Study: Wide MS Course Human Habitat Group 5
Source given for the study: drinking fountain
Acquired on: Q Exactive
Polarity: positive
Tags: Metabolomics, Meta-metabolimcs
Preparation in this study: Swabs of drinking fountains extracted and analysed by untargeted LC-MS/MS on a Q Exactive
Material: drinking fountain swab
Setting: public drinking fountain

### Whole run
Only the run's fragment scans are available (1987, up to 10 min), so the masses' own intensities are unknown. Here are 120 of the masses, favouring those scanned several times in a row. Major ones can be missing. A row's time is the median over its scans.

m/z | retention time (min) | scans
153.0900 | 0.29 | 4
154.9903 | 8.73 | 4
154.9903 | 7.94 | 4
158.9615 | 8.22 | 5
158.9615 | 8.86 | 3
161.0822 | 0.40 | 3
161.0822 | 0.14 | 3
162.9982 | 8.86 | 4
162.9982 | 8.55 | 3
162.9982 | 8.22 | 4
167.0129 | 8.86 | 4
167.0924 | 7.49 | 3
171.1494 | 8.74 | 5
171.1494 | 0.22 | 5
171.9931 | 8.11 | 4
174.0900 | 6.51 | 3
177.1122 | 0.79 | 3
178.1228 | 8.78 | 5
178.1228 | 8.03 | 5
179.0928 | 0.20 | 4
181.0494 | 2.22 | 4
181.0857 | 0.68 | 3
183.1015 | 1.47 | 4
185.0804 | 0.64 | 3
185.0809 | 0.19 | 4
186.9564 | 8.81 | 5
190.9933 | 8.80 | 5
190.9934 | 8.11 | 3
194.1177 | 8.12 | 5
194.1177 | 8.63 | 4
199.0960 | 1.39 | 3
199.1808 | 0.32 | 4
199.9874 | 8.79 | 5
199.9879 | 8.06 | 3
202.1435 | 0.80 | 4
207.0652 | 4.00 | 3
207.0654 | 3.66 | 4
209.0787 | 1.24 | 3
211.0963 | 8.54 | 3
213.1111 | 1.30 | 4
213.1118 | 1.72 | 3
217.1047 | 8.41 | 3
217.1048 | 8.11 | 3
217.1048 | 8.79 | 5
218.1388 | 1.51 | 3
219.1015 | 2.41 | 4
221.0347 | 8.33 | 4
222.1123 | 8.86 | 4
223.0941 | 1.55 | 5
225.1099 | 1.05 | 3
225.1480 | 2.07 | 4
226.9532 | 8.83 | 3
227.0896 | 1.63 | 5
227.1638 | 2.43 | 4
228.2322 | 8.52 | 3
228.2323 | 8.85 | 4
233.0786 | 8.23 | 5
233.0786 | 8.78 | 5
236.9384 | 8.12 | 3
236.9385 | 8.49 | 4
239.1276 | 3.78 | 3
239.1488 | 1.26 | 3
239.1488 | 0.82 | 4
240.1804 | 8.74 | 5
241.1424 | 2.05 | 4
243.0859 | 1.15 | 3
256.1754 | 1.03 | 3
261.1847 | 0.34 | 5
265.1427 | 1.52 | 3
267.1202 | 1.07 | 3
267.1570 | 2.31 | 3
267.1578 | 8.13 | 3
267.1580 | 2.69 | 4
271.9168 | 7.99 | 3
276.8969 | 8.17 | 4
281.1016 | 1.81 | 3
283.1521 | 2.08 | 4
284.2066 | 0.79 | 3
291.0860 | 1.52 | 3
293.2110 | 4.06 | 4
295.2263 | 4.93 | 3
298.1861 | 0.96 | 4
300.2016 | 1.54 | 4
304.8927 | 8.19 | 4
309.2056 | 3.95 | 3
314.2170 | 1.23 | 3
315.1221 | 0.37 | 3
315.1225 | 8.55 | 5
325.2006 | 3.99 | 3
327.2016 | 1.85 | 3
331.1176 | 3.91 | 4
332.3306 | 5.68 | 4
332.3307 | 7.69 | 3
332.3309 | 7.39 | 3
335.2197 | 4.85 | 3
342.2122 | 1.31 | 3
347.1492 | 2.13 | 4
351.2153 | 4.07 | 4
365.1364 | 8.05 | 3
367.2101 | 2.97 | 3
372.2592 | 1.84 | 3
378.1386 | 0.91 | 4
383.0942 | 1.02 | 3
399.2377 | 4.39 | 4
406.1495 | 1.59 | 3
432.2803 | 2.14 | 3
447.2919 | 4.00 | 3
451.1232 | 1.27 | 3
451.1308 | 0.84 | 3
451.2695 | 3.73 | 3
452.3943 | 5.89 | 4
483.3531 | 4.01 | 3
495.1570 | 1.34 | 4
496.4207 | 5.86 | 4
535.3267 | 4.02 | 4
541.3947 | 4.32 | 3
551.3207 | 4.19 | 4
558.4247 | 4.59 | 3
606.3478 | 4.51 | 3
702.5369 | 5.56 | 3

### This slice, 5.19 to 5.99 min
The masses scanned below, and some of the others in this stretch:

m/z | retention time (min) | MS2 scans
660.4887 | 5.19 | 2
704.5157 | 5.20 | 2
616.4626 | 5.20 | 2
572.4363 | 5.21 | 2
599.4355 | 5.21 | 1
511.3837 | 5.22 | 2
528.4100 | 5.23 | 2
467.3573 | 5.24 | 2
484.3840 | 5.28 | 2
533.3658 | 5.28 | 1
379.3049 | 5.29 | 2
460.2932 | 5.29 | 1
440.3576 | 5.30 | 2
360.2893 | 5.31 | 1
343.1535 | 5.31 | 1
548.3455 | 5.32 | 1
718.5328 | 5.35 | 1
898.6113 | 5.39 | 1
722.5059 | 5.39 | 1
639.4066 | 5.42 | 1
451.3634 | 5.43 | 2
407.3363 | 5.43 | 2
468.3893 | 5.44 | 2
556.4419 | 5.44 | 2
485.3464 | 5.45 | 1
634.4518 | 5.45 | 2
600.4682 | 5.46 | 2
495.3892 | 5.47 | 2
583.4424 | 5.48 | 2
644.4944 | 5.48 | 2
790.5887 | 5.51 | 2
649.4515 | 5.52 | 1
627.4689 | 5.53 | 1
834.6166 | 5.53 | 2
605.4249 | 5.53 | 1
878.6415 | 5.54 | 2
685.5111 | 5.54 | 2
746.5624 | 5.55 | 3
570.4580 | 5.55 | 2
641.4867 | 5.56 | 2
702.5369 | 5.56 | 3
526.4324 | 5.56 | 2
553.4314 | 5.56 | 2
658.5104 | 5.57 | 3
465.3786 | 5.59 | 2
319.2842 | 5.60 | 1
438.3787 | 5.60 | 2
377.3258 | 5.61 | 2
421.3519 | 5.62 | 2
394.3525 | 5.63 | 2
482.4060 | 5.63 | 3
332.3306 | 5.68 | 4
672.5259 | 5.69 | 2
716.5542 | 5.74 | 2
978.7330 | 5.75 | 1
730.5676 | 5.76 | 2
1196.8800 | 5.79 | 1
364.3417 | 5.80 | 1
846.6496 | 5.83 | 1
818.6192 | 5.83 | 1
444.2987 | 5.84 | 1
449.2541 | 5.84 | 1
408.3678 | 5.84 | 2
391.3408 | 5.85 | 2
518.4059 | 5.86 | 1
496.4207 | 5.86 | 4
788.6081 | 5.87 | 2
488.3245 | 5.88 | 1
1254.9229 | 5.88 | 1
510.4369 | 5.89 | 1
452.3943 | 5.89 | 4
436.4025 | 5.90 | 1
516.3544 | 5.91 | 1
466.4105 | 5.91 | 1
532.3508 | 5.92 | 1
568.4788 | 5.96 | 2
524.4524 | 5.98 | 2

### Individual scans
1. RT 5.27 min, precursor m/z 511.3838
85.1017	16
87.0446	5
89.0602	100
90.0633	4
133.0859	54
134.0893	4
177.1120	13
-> Tentatively CCCCCCCCCCOCCOCCOCCOCCOCCOCCOCCOCCO or a related isomer (C26H54O9, [M+H]+). (p = 0.60).
Fragment ions: 85.1017 C6H13+; 87.0446 C4H7O2+; 89.0602 C4H9O2+; 177.1120 C8H17O4+

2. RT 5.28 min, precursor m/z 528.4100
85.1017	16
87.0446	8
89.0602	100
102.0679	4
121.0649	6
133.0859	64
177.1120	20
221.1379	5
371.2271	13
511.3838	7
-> Appears at about the same time as scan 1, and the two masses fit one molecule, C26H54O9, as [M+H]+ there and [M+NH4]+ here. Tentatively CCCCCCCCCCOCCOCCOCCOCCOCCOCCOCCOCCO or a related isomer (C26H54O9, [M+NH4]+). (p = 0.68).
Fragment ions: 85.1017 C6H13+; 87.0446 C4H7O2+; 89.0602 C4H9O2+; 121.0649 C8H9O+; 177.1120 C8H17O4+; 221.1379 C10H21O5+; 371.2271 C16H35O9+ (loss of C10H23N); 511.3838 C26H55O9+ (loss of NH3)

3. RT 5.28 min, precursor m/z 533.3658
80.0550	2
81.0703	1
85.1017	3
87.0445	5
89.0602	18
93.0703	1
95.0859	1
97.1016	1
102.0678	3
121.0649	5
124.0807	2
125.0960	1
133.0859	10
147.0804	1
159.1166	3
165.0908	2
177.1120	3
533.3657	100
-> Comes out with scan 1, and together they fit one molecule, C26H54O9, as [M+H]+ there and [M+Na]+ here. Tentatively CCCCCCCCCCOCCOCCOCCOCCOCCOCCOCCOCCO or a related isomer (C26H54O9, [M+Na]+). Another ion of the same compound would help confirm this. (p = 0.57).
Fragment ions: 81.0703 C6H9+; 85.1017 C6H13+; 87.0445 C4H7O2+; 89.0602 C4H9O2+; 93.0703 C7H9+; 95.0859 C7H11+; 97.1016 C7H13+; 121.0649 C8H9O+; 125.0960 C8H13O+; 147.0804 C10H11O+; 159.1166 C12H15+; 165.0908 C10H13O2+; 177.1120 C8H17O4+; 533.3657 C26H54NaO9+ precursor

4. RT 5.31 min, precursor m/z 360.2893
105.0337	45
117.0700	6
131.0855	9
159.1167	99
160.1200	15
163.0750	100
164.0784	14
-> Composition C23H38NO2+; not identified further. (p = 1.00).
Fragment ions: 105.0337 C7H5O+; 117.0700 C9H9+; 131.0855 C10H11+; 159.1167 C12H15+; 163.0750 C10H11O2+ (loss of C13H27N)

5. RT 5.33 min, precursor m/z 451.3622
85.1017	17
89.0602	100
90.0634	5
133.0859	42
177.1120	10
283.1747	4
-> Composition C24H51O7+; not identified further. (p = 1.00).
Fragment ions: 85.1017 C6H13+; 283.1747 C12H27O7+ (loss of C12H24)

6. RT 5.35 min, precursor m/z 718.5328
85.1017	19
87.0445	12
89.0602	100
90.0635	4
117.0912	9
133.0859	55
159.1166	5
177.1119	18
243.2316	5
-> Ion C35H76NO13+, likely [M+NH4]+ of C35H72O13; structure open. (p = 0.97). Likely class: Organooxygen compounds.
Chance of each structure for C35H72O13 [M+NH4]+: CCCCCCCCCCCOCCOCCOCCOCCOCCOCCOCCOCCOCCOCCOCCOCCO 0.48; other 0.52
Fragment ions: 85.1017 C6H13+; 87.0445 C4H7O2+; 89.0602 C4H9O2+; 117.0912 C6H13O2+; 159.1166 C12H15+; 177.1119 C8H17O4+; 243.2316 C15H31O2+

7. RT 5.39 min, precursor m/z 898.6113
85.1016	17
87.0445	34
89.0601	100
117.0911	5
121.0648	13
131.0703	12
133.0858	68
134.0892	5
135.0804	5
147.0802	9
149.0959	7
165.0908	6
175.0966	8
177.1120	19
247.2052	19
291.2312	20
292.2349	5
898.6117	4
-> Tentatively CCCCCCCCCc1ccc(OCCOCCOCCOCCOCCOCCOCCOCCOCCOCCOCCOCCOCCOCCOCCO)cc1 or a related isomer (C45H84O16, [M+NH4]+). (p = 0.52).
Chance of each structure for C45H84O16 [M+NH4]+: CCCCCCCCCc1ccc(OCCOCCOCCOCCOCCOCCOCCOCCOCCOCCOCCOCCOCCOCCOCCO)cc1 0.39; CCC(C)CCC(CC)c1ccc(OCCOCCOCCOCCOCCOCCOCCOCCOCCOCCOCCOCCOCCOCCOCCO)cc1 0.04; other 0.57
Fragment ions: 85.1016 C6H13+; 87.0445 C4H7O2+; 89.0601 C4H9O2+; 117.0911 C6H13O2+; 121.0648 C8H9O+; 131.0703 C6H11O3+; 135.0804 C9H11O+; 147.0802 C10H11O+; 149.0959 C10H13O+; 165.0908 C10H13O2+; 175.0966 C8H15O4+; 177.1120 C8H17O4+; 247.2052 C17H27O+; 291.2312 C19H31O2+; 898.6117 C45H88NO16+ precursor

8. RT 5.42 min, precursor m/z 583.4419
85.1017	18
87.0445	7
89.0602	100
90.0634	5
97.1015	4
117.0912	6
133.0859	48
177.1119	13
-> [M+H]+ of C30H62O10; probably Polidocanol, CCCCCCCCCCCCOCCOCCOCCOCCOCCOCCOCCOCCOCCO or a near isomer. (p = 0.83). Likely class: Organooxygen compounds.
Fragment ions: 85.1017 C6H13+; 87.0445 C4H7O2+; 89.0602 C4H9O2+; 97.1015 C7H13+; 117.0912 C6H13O2+; 177.1119 C8H17O4+

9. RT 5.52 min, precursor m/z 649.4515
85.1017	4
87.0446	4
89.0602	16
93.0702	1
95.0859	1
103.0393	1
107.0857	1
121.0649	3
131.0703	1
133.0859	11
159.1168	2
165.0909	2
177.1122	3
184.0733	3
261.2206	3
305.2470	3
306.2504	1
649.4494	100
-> Tentatively CCCCCCCCCCCCOCCOCCOCCOCCOCCOCCOCCOCCOCCOCCO or a related isomer (C32H66O11, [M+Na]+). (p = 0.61). Likely class: Organooxygen compounds. Another ion of the same compound would help confirm this.
Fragment ions: 85.1017 C6H13+; 87.0446 C4H7O2+; 89.0602 C4H9O2+; 93.0702 C7H9+; 95.0859 C7H11+; 103.0393 C4H7O3+; 107.0857 C8H11+; 121.0649 C8H9O+; 131.0703 C6H11O3+; 159.1168 C12H15+; 165.0909 C10H13O2+; 177.1122 C8H17O4+; 261.2206 C18H29O+; 305.2470 C20H33O2+; 649.4494 C32H66NaO11+ precursor

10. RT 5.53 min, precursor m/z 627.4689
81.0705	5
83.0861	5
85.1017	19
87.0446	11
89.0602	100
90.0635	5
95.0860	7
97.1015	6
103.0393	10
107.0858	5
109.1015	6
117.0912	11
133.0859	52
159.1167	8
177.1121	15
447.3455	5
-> Appears at about the same time as scan 9, and the two masses fit one molecule, C32H66O11, as [M+Na]+ there and [M+H]+ here. Tentatively CCCCCCCCCCCCOCCOCCOCCOCCOCCOCCOCCOCCOCCOCCO or a related isomer (C32H66O11, [M+H]+). (p = 0.54). Likely class: Organooxygen compounds.
Fragment ions: 81.0705 C6H9+; 83.0861 C6H11+; 85.1017 C6H13+; 87.0446 C4H7O2+; 89.0602 C4H9O2+; 95.0860 C7H11+; 97.1015 C7H13+; 103.0393 C4H7O3+; 107.0858 C8H11+; 109.1015 C8H13+; 117.0912 C6H13O2+; 159.1167 C12H15+; 177.1121 C8H17O4+

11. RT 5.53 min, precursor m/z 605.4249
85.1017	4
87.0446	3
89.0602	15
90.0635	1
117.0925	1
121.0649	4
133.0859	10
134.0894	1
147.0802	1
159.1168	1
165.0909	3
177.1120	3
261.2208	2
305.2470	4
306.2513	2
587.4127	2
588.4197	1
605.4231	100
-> Comes out with scan 8, and together they fit one molecule, C30H62O10, as [M+H]+ there and [M+Na]+ here. [M+Na]+ of C30H62O10; probably Polidocanol, CCCCCCCCCCCCOCCOCCOCCOCCOCCOCCOCCOCCOCCO or a near isomer. Another ion of the same compound would help confirm this. (p = 0.77).
Fragment ions: 85.1017 C6H13+; 87.0446 C4H7O2+; 89.0602 C4H9O2+; 121.0649 C8H9O+; 147.0802 C10H11O+; 159.1168 C12H15+; 165.0909 C10H13O2+; 177.1120 C8H17O4+; 261.2208 C18H29O+; 305.2470 C20H33O2+; 587.4127 C30H60NaO9+ (loss of H2O); 605.4231 C30H62NaO10+ precursor

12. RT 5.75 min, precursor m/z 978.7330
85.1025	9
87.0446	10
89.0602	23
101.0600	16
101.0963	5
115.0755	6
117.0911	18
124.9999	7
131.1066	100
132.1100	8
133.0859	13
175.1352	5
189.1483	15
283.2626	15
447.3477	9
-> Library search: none. No confident formula. Low-mass fragments fit 131.1066 C7H15O2+, 117.0911 C6H13O2+, 115.0755 C6H11O2+, 101.0963 C6H13O+, 101.0600 C5H9O2+, 89.0602 C4H9O2+, 87.0446 C4H7O2+. Commonly read as 89.0602 (polyethylene glycol unit), though other structures fit.

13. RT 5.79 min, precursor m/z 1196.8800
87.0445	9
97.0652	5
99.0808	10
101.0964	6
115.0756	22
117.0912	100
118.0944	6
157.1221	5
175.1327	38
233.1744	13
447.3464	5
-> [M+NH4]+ of C60H122O21; best candidate, uncertain: CC(O)COC(C)COC(C)COC(C)COC(C)COC(C)COC(C)COC(C)COC(C)COC(C)COC(C)COC(C)COC(C)COC(C)COC(C)COC(C)COC(C)COC(C)COC(C)COC(C)CO. (p = 0.66).
Chance of each structure for C60H122O21 [M+NH4]+: CC(O)COC(C)COC(C)COC(C)COC(C)COC(C)COC(C)COC(C)COC(C)COC(C)COC(C)COC(C)COC(C)COC(C)COC(C)COC(C)COC(C)COC(C)COC(C)COC(C)CO 0.66; other 0.34
Fragment ions: 87.0445 C4H7O2+; 97.0652 C6H9O+; 99.0808 C6H11O+; 101.0964 C6H13O+; 115.0756 C6H11O2+; 117.0912 C6H13O2+; 157.1221 C9H17O2+; 175.1327 C9H19O3+; 233.1744 C12H25O4+; 447.3464 C28H47O4+

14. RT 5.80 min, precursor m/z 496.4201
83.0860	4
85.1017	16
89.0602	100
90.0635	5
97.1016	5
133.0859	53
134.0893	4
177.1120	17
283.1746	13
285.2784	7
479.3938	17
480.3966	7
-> Tentatively 3,6,9,12,15,18-Hexaoxadotriacontan-1-ol, CCCCCCCCCCCCCCOCCOCCOCCOCCOCCOCCO or a related isomer (C26H54O7, [M+NH4]+). (p = 0.59).
Fragment ions: 83.0860 C6H11+; 85.1017 C6H13+; 97.1016 C7H13+; 283.1746 C12H27O7+; 479.3938 C26H55O7+ (loss of NH3)

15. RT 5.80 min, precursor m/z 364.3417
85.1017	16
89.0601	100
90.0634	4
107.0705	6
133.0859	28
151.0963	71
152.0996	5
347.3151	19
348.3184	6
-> Tentatively 2-[2-(2-tetradecoxyethoxy)ethoxy]ethanol, CCCCCCCCCCCCCCOCCOCCOCCO or a related isomer (C20H42O4, [M+NH4]+). (p = 0.61).
Fragment ions: 85.1017 C6H13+; 107.0705 C4H11O3+; 151.0963 C6H15O4+; 347.3151 C20H43O4+ (loss of NH3)

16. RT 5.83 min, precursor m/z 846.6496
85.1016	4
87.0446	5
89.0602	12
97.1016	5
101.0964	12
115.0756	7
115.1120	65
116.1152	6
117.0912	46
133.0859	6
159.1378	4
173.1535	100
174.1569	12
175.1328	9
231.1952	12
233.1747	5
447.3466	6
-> Ion C43H92NO14+, likely [M+NH4]+ of C43H88O14; structure open. (p = 0.83).
Chance of each structure for C43H88O14 [M+NH4]+: CCCCOCC(C)OCC(C)OCC(C)OCC(C)OCC(C)OCC(C)OCC(C)OCC(C)OCC(C)OCC(C)OCC(C)OCC(C)OCC(C)O (in silico) 0.17; CCCCOC(C)COC(C)COC(C)COC(C)COC(C)COC(C)COC(C)COC(C)COC(C)COC(C)COC(C)COC(C)COC(C)CO 0.09; other 0.74
Fragment ions: 85.1016 C6H13+; 87.0446 C4H7O2+; 89.0602 C4H9O2+; 97.1016 C7H13+; 101.0964 C6H13O+; 115.0756 C6H11O2+; 115.1120 C7H15O+; 117.0912 C6H13O2+; 159.1378 C9H19O2+; 173.1535 C10H21O2+; 175.1328 C9H19O3+; 231.1952 C13H27O3+; 233.1747 C12H25O4+; 447.3466 C28H47O4+

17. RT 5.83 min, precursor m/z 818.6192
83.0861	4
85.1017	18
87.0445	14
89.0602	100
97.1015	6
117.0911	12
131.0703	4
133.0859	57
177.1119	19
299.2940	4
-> Tentatively CCCCCCCCCCCCCCCOCCOCCOCCOCCOCCOCCOCCOCCOCCOCCOCCOCCOCCO or a related isomer (C41H84O14, [M+NH4]+). (p = 0.50).
Fragment ions: 83.0861 C6H11+; 85.1017 C6H13+; 87.0445 C4H7O2+; 89.0602 C4H9O2+; 97.1015 C7H13+; 117.0911 C6H13O2+; 131.0703 C6H11O3+; 177.1119 C8H17O4+; 299.2940 C19H39O2+

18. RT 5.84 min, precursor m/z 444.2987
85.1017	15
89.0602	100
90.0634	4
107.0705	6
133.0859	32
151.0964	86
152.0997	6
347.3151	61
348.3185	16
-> [M+NH4]+ of C20H42O7S; probably 2-[2-(2-tetradecoxyethoxy)ethoxy]ethyl hydrogen sulfate, CCCCCCCCCCCCCCOCCOCCOCCOS(=O)(=O)O or a near isomer. (p = 0.72). Likely class: Organic sulfuric acids and derivatives.
Fragment ions: 85.1017 C6H13+; 89.0602 C4H9O2+; 107.0705 C4H11O3+; 151.0964 C6H15O4+; 347.3151 C20H43O4+ (loss of H3NO3S)

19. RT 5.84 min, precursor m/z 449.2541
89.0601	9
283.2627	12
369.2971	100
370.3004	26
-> Appears at about the same time as scan 18, and together they fit one molecule, C20H42O7S, as [M+NH4]+ there and [M+Na]+ here. Tentatively 2-[2-(2-tetradecoxyethoxy)ethoxy]ethyl hydrogen sulfate, CCCCCCCCCCCCCCOCCOCCOCCOS(=O)(=O)O or a related isomer (C20H42O7S, [M+Na]+). (p = 0.50).
Fragment ions: 89.0601 C4H9O2+; 283.2627 C18H35O2+; 369.2971 C20H42NaO4+ (loss of SO3)

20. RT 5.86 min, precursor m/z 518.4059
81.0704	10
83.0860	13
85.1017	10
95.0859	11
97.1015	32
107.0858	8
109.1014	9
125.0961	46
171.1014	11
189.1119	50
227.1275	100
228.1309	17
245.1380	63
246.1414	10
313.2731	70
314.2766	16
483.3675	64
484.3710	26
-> Ion formula probably C28H56NO7+.
Fragment ions: 81.0704 C6H9+; 83.0860 C6H11+; 85.1017 C6H13+; 95.0859 C7H11+; 97.1015 C7H13+; 107.0858 C8H11+; 109.1014 C8H13+; 125.0961 C8H13O+; 171.1014 C9H15O3+; 189.1119 C9H17O4+; 227.1275 C12H19O4+; 245.1380 C12H21O5+; 313.2731 C19H37O3+; 483.3675 C28H51O6+ (loss of H2O + NH3)

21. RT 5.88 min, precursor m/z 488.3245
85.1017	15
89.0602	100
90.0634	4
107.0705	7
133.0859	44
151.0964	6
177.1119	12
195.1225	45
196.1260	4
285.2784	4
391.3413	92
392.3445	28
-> [M+NH4]+ of C22H46O8S; probably CCCCCCCCCCCCCCOCCOCCOCCOCCOS(=O)(=O)O or a near isomer. (p = 0.74).
Fragment ions: 85.1017 C6H13+; 89.0602 C4H9O2+; 107.0705 C4H11O3+; 151.0964 C6H15O4+; 177.1119 C8H17O4+; 195.1225 C8H19O5+; 285.2784 C18H37O2+; 391.3413 C22H47O5+ (loss of H3NO3S)

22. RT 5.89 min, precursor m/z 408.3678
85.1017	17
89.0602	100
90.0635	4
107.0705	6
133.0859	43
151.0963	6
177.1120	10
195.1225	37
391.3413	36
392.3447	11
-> Tentatively 2-[2-[2-(2-tetradecoxyethoxy)ethoxy]ethoxy]ethanol, CCCCCCCCCCCCCCOCCOCCOCCOCCO or a related isomer (C22H46O5, [M+NH4]+). (p = 0.69).
Fragment ions: 85.1017 C6H13+; 107.0705 C4H11O3+; 151.0963 C6H15O4+; 195.1225 C8H19O5+; 391.3413 C22H47O5+ (loss of NH3)

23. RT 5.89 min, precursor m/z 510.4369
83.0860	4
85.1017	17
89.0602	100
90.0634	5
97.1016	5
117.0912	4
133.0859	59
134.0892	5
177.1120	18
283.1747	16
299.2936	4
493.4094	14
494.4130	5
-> Tentatively CCCCCCCCCCCCCCCOCCOCCOCCOCCOCCOCCO or a related isomer (C27H56O7, [M+NH4]+). (p = 0.51).
Fragment ions: 83.0860 C6H11+; 85.1017 C6H13+; 97.1016 C7H13+; 117.0912 C6H13O2+; 283.1747 C12H27O7+; 493.4094 C27H57O7+ (loss of NH3)

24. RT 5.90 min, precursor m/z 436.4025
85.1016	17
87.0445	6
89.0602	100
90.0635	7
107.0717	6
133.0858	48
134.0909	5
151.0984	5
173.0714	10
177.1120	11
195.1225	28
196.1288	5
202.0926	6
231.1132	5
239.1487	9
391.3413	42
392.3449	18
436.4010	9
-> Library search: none. No confident formula. Low-mass fragments fit 89.0602 C4H9O2+, 87.0445 C4H7O2+, 85.1016 C6H13+. Commonly read as 89.0602 (polyethylene glycol unit), though other structures fit.

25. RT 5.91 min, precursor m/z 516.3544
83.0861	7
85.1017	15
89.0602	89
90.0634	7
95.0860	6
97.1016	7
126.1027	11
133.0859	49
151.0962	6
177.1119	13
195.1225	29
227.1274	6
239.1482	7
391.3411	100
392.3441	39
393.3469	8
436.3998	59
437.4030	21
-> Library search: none. No confident formula. Mass differences fit SO3 to 436.3998. Low-mass fragments fit 126.1027 C6H12N3+, 97.1016 C7H13+, 95.0860 C7H11+, 89.0602 C4H9O2+, 85.1017 C6H13+, 83.0861 C6H11+. Commonly read as 89.0602 (polyethylene glycol unit), though other structures fit.

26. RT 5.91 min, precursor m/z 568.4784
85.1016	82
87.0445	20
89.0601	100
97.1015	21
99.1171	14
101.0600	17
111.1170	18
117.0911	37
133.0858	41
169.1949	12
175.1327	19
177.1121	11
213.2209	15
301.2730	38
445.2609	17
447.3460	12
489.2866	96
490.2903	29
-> Tentatively CCCCCCCCCCCCCCCCOCCOCCOCCOCCOCCOCCOCCO or a related isomer (C30H62O8, [M+NH4]+). A better scan would help confirm this. (p = 0.51).
Chance of each structure for C30H62O8 [M+NH4]+: CCCCCCCCCCCCCCCCOCCOCCOCCOCCOCCOCCOCCO 0.35; other 0.65
Fragment ions: 85.1016 C6H13+; 87.0445 C4H7O2+; 97.1015 C7H13+; 99.1171 C7H15+; 101.0600 C5H9O2+; 111.1170 C8H15+; 117.0911 C6H13O2+; 169.1949 C12H25+; 175.1327 C9H19O3+; 213.2209 C14H29O+; 301.2730 C18H37O3+

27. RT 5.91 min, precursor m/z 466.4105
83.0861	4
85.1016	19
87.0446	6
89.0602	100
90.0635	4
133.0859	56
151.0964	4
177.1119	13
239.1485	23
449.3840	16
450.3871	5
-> Tentatively CCCCCCCCCCCCCCCOCCOCCOCCOCCOCCO or a related isomer (C25H52O6, [M+NH4]+). (p = 0.54).
Fragment ions: 83.0861 C6H11+; 85.1016 C6H13+; 87.0446 C4H7O2+; 151.0964 C6H15O4+; 239.1485 C10H23O6+; 449.3840 C25H53O6+ (loss of NH3)

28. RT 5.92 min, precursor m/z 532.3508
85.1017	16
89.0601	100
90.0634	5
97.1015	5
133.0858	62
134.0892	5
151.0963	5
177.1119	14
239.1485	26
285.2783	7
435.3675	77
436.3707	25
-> Tentatively CCCCCCCCCCCCCCOCCOCCOCCOCCOCCOS(=O)(=O)O or a related isomer (C24H50O9S, [M+NH4]+). (p = 0.59).
Fragment ions: 85.1017 C6H13+; 89.0601 C4H9O2+; 97.1015 C7H13+; 151.0963 C6H15O4+; 177.1119 C8H17O4+; 239.1485 C10H23O6+; 285.2783 C18H37O2+; 435.3675 C24H51O6+ (loss of H3NO3S)

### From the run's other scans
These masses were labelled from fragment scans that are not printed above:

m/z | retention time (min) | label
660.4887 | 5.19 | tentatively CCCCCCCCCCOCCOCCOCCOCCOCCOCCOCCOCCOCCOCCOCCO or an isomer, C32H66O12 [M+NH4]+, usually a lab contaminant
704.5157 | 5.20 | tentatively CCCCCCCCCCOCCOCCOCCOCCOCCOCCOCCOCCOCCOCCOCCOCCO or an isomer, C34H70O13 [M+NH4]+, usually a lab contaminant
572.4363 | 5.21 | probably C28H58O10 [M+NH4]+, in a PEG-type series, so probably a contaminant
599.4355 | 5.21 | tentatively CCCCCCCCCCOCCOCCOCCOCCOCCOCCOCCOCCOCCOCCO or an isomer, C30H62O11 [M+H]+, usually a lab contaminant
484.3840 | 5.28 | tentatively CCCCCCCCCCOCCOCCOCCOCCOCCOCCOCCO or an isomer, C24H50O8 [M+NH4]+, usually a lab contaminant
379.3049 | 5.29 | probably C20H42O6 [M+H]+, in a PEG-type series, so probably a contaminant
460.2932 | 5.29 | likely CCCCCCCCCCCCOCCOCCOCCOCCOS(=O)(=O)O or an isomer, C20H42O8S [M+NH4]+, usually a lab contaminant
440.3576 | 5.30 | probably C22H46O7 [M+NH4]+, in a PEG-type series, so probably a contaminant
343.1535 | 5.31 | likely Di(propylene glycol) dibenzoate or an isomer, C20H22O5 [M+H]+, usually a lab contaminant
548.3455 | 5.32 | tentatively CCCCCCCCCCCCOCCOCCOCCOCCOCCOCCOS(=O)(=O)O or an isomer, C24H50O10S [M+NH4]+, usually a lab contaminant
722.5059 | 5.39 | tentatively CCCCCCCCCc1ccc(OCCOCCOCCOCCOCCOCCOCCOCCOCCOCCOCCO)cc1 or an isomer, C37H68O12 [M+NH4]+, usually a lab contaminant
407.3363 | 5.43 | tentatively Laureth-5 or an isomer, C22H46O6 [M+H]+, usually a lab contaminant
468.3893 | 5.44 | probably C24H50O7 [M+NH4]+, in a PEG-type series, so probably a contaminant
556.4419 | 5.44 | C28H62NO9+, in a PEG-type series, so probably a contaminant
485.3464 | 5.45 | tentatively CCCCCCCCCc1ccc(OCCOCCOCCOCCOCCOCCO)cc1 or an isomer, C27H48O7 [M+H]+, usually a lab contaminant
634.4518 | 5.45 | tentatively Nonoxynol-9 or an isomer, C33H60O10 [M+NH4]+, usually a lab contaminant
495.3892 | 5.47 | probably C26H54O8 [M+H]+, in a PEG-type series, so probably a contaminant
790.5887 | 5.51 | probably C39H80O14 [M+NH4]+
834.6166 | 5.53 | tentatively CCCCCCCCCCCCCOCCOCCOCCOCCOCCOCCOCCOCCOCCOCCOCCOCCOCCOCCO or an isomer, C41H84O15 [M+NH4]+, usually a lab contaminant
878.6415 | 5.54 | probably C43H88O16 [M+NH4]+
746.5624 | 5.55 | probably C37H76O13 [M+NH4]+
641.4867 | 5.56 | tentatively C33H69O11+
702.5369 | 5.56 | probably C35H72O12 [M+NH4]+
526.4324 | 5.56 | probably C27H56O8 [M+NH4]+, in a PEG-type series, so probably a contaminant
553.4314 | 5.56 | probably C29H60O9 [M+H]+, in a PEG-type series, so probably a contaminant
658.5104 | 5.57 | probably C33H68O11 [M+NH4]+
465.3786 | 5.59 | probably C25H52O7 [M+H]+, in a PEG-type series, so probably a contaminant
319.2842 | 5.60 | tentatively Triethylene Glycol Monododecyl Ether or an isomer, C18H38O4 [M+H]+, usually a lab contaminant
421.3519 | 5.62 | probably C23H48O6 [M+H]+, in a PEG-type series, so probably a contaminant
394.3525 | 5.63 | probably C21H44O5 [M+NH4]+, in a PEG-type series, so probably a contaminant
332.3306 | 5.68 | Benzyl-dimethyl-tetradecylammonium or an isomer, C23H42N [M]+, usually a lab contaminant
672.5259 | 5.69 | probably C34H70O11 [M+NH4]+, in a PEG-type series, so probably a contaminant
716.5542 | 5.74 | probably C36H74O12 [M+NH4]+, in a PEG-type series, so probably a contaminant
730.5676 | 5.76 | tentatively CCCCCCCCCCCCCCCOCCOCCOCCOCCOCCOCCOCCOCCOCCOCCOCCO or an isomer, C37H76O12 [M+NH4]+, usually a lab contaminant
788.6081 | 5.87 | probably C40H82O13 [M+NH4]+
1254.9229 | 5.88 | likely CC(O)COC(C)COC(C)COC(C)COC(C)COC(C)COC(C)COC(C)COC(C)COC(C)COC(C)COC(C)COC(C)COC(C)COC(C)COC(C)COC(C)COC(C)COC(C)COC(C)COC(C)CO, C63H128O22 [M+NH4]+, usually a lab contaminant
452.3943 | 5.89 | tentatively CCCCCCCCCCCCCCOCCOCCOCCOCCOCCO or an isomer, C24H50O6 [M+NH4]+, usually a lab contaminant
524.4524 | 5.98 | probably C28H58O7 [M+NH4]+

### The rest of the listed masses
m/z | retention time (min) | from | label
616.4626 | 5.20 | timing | probably [M+NH4]+ of the molecule that gives 599.4355 (tentatively CCCCCCCCCCOCCOCCOCCOCCOCCOCCOCCOCCOCCOCCO or an isomer), usually a lab contaminant
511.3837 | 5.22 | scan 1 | tentatively CCCCCCCCCCOCCOCCOCCOCCOCCOCCOCCOCCO or an isomer, C26H54O9 [M+H]+, usually a lab contaminant
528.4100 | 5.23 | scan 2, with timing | probably [M+NH4]+ of the molecule that gives 511.3837 (tentatively CCCCCCCCCCOCCOCCOCCOCCOCCOCCOCCOCCO or an isomer), usually a lab contaminant
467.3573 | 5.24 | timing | probably [M+H]+ of the molecule that gives 484.3840 (tentatively CCCCCCCCCCOCCOCCOCCOCCOCCOCCOCCO or an isomer), usually a lab contaminant
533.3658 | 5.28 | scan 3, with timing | probably [M+Na]+ of the molecule that gives 511.3837 (tentatively CCCCCCCCCCOCCOCCOCCOCCOCCOCCOCCOCCO or an isomer), usually a lab contaminant
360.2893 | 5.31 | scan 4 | C23H38NO2+
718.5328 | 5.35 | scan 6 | probably C35H72O13 [M+NH4]+, in a PEG-type series, so probably a contaminant
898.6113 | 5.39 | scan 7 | tentatively CCCCCCCCCc1ccc(OCCOCCOCCOCCOCCOCCOCCOCCOCCOCCOCCOCCOCCOCCOCCO)cc1 or an isomer, C45H84O16 [M+NH4]+, usually a lab contaminant
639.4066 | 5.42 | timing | probably [M+Na]+ of the molecule that gives 634.4518 (tentatively Nonoxynol-9 or an isomer), usually a lab contaminant
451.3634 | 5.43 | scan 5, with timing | probably [M+H]+ of the molecule that gives 468.3893 (C24H50O7), in a PEG-type series, so probably a contaminant
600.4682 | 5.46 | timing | probably [M+NH4]+ of the molecule that gives 583.4424 (likely Polidocanol or an isomer), usually a lab contaminant
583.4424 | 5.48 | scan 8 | likely Polidocanol or an isomer, C30H62O10 [M+H]+, usually a lab contaminant
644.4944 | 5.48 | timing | probably [M+NH4]+ of the molecule that gives 627.4689 (tentatively CCCCCCCCCCCCOCCOCCOCCOCCOCCOCCOCCOCCOCCOCCO or an isomer), usually a lab contaminant
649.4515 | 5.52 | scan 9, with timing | probably [M+Na]+ of the molecule that gives 627.4689 (tentatively CCCCCCCCCCCCOCCOCCOCCOCCOCCOCCOCCOCCOCCOCCO or an isomer), usually a lab contaminant
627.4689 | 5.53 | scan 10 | tentatively CCCCCCCCCCCCOCCOCCOCCOCCOCCOCCOCCOCCOCCOCCO or an isomer, C32H66O11 [M+H]+, usually a lab contaminant
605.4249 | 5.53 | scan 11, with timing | probably [M+Na]+ of the molecule that gives 583.4424 (likely Polidocanol or an isomer), usually a lab contaminant
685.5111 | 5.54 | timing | probably [M+H]+ of the molecule that gives 702.5369 (C35H72O12)
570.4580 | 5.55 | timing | probably [M+NH4]+ of the molecule that gives 553.4314 (C29H60O9), in a PEG-type series, so probably a contaminant
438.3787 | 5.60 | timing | probably [M+NH4]+ of the molecule that gives 421.3519 (C23H48O6), in a PEG-type series, so probably a contaminant
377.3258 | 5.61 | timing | probably [M+H]+ of the molecule that gives 394.3525 (C21H44O5), in a PEG-type series, so probably a contaminant
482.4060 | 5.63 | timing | probably [M+NH4]+ of the molecule that gives 465.3786 (C25H52O7), in a PEG-type series, so probably a contaminant
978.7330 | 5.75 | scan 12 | no label
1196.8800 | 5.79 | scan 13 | tentatively CC(O)COC(C)COC(C)COC(C)COC(C)COC(C)COC(C)COC(C)COC(C)COC(C)COC(C)COC(C)COC(C)COC(C)COC(C)COC(C)COC(C)COC(C)COC(C)COC(C)CO, C60H122O21 [M+NH4]+, usually a lab contaminant
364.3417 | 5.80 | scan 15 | tentatively 2-[2-(2-tetradecoxyethoxy)ethoxy]ethanol or an isomer, C20H42O4 [M+NH4]+, usually a lab contaminant
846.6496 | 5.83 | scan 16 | probably C43H88O14 [M+NH4]+
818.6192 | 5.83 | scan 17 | tentatively CCCCCCCCCCCCCCCOCCOCCOCCOCCOCCOCCOCCOCCOCCOCCOCCOCCOCCO or an isomer, C41H84O14 [M+NH4]+, usually a lab contaminant
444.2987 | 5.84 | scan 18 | likely 2-[2-(2-tetradecoxyethoxy)ethoxy]ethyl hydrogen sulfate or an isomer, C20H42O7S [M+NH4]+, usually a lab contaminant
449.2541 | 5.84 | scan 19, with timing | probably [M+Na]+ of the molecule that gives 444.2987 (C20H42O7S), usually a lab contaminant
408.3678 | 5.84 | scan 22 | tentatively 2-[2-[2-(2-tetradecoxyethoxy)ethoxy]ethoxy]ethanol or an isomer, C22H46O5 [M+NH4]+, usually a lab contaminant
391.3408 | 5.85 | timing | probably [M+H]+ of the molecule that gives 408.3678 (C22H46O5), usually a lab contaminant
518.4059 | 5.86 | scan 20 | tentatively C28H56NO7+
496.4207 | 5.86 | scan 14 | tentatively 3,6,9,12,15,18-Hexaoxadotriacontan-1-ol or an isomer, C26H54O7 [M+NH4]+, usually a lab contaminant
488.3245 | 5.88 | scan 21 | likely CCCCCCCCCCCCCCOCCOCCOCCOCCOS(=O)(=O)O or an isomer, C22H46O8S [M+NH4]+, usually a lab contaminant
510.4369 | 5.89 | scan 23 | tentatively CCCCCCCCCCCCCCCOCCOCCOCCOCCOCCOCCO or an isomer, C27H56O7 [M+NH4]+, usually a lab contaminant
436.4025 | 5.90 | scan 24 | no label
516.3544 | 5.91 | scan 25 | no label
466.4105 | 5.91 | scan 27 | tentatively CCCCCCCCCCCCCCCOCCOCCOCCOCCOCCO or an isomer, C25H52O6 [M+NH4]+, usually a lab contaminant
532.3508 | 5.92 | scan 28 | tentatively CCCCCCCCCCCCCCOCCOCCOCCOCCOCCOS(=O)(=O)O or an isomer, C24H50O9S [M+NH4]+, usually a lab contaminant
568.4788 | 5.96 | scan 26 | tentatively CCCCCCCCCCCCCCCCOCCOCCOCCOCCOCCOCCOCCO or an isomer, C30H62O8 [M+NH4]+, usually a lab contaminant

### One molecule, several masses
- At 5.21 min, 2 masses probably come from one molecule, tentatively CCCCCCCCCCOCCOCCOCCOCCOCCOCCOCCOCCOCCOCCO or an isomer (C30H62O11), usually a lab contaminant: 599.4355 [M+H]+ and 616.4626 [M+NH4]+.
- At 5.22 min, 3 masses probably come from one molecule, tentatively CCCCCCCCCCOCCOCCOCCOCCOCCOCCOCCOCCO or an isomer (C26H54O9), usually a lab contaminant: 511.3837 [M+H]+, 533.3658 [M+Na]+ and 528.4100 [M+NH4]+.
- At 5.28 min, 2 masses probably come from one molecule, tentatively CCCCCCCCCCOCCOCCOCCOCCOCCOCCOCCO or an isomer (C24H50O8), usually a lab contaminant: 484.3840 [M+NH4]+ and 467.3573 [M+H]+.
- At 5.44 min, 2 masses probably come from one molecule, C24H50O7, in a PEG-type series, so probably a contaminant: 468.3893 [M+NH4]+ and 451.3634 [M+H]+.
- At 5.45 min, 2 masses probably come from one molecule, tentatively Nonoxynol-9 or an isomer (C33H60O10), usually a lab contaminant: 634.4518 [M+NH4]+ and 639.4066 [M+Na]+.
- At 5.48 min, 3 masses probably come from one molecule, likely Polidocanol or an isomer (C30H62O10), usually a lab contaminant: 583.4424 [M+H]+, 605.4249 [M+Na]+ and 600.4682 [M+NH4]+.
- At 5.53 min, 3 masses probably come from one molecule, tentatively CCCCCCCCCCCCOCCOCCOCCOCCOCCOCCOCCOCCOCCOCCO or an isomer (C32H66O11), usually a lab contaminant: 627.4689 [M+H]+, 649.4515 [M+Na]+ and 644.4944 [M+NH4]+.
- At 5.56 min, 2 masses probably come from one molecule, C35H72O12: 702.5369 [M+NH4]+ and 685.5111 [M+H]+.
- At 5.56 min, 2 masses probably come from one molecule, C29H60O9, in a PEG-type series, so probably a contaminant: 553.4314 [M+H]+ and 570.4580 [M+NH4]+.
- At 5.59 min, 2 masses probably come from one molecule, C25H52O7, in a PEG-type series, so probably a contaminant: 465.3786 [M+H]+ and 482.4060 [M+NH4]+.
- At 5.62 min, 2 masses probably come from one molecule, C23H48O6, in a PEG-type series, so probably a contaminant: 421.3519 [M+H]+ and 438.3787 [M+NH4]+.
- At 5.63 min, 2 masses probably come from one molecule, C21H44O5, in a PEG-type series, so probably a contaminant: 394.3525 [M+NH4]+ and 377.3258 [M+H]+.
- At 5.84 min, 2 masses probably come from one molecule, likely 2-[2-(2-tetradecoxyethoxy)ethoxy]ethyl hydrogen sulfate or an isomer (C20H42O7S), usually a lab contaminant: 444.2987 [M+NH4]+ and 449.2541 [M+Na]+.
- At 5.84 min, 2 masses probably come from one molecule, tentatively 2-[2-[2-(2-tetradecoxyethoxy)ethoxy]ethoxy]ethanol or an isomer (C22H46O5), usually a lab contaminant: 408.3678 [M+NH4]+ and 391.3408 [M+H]+.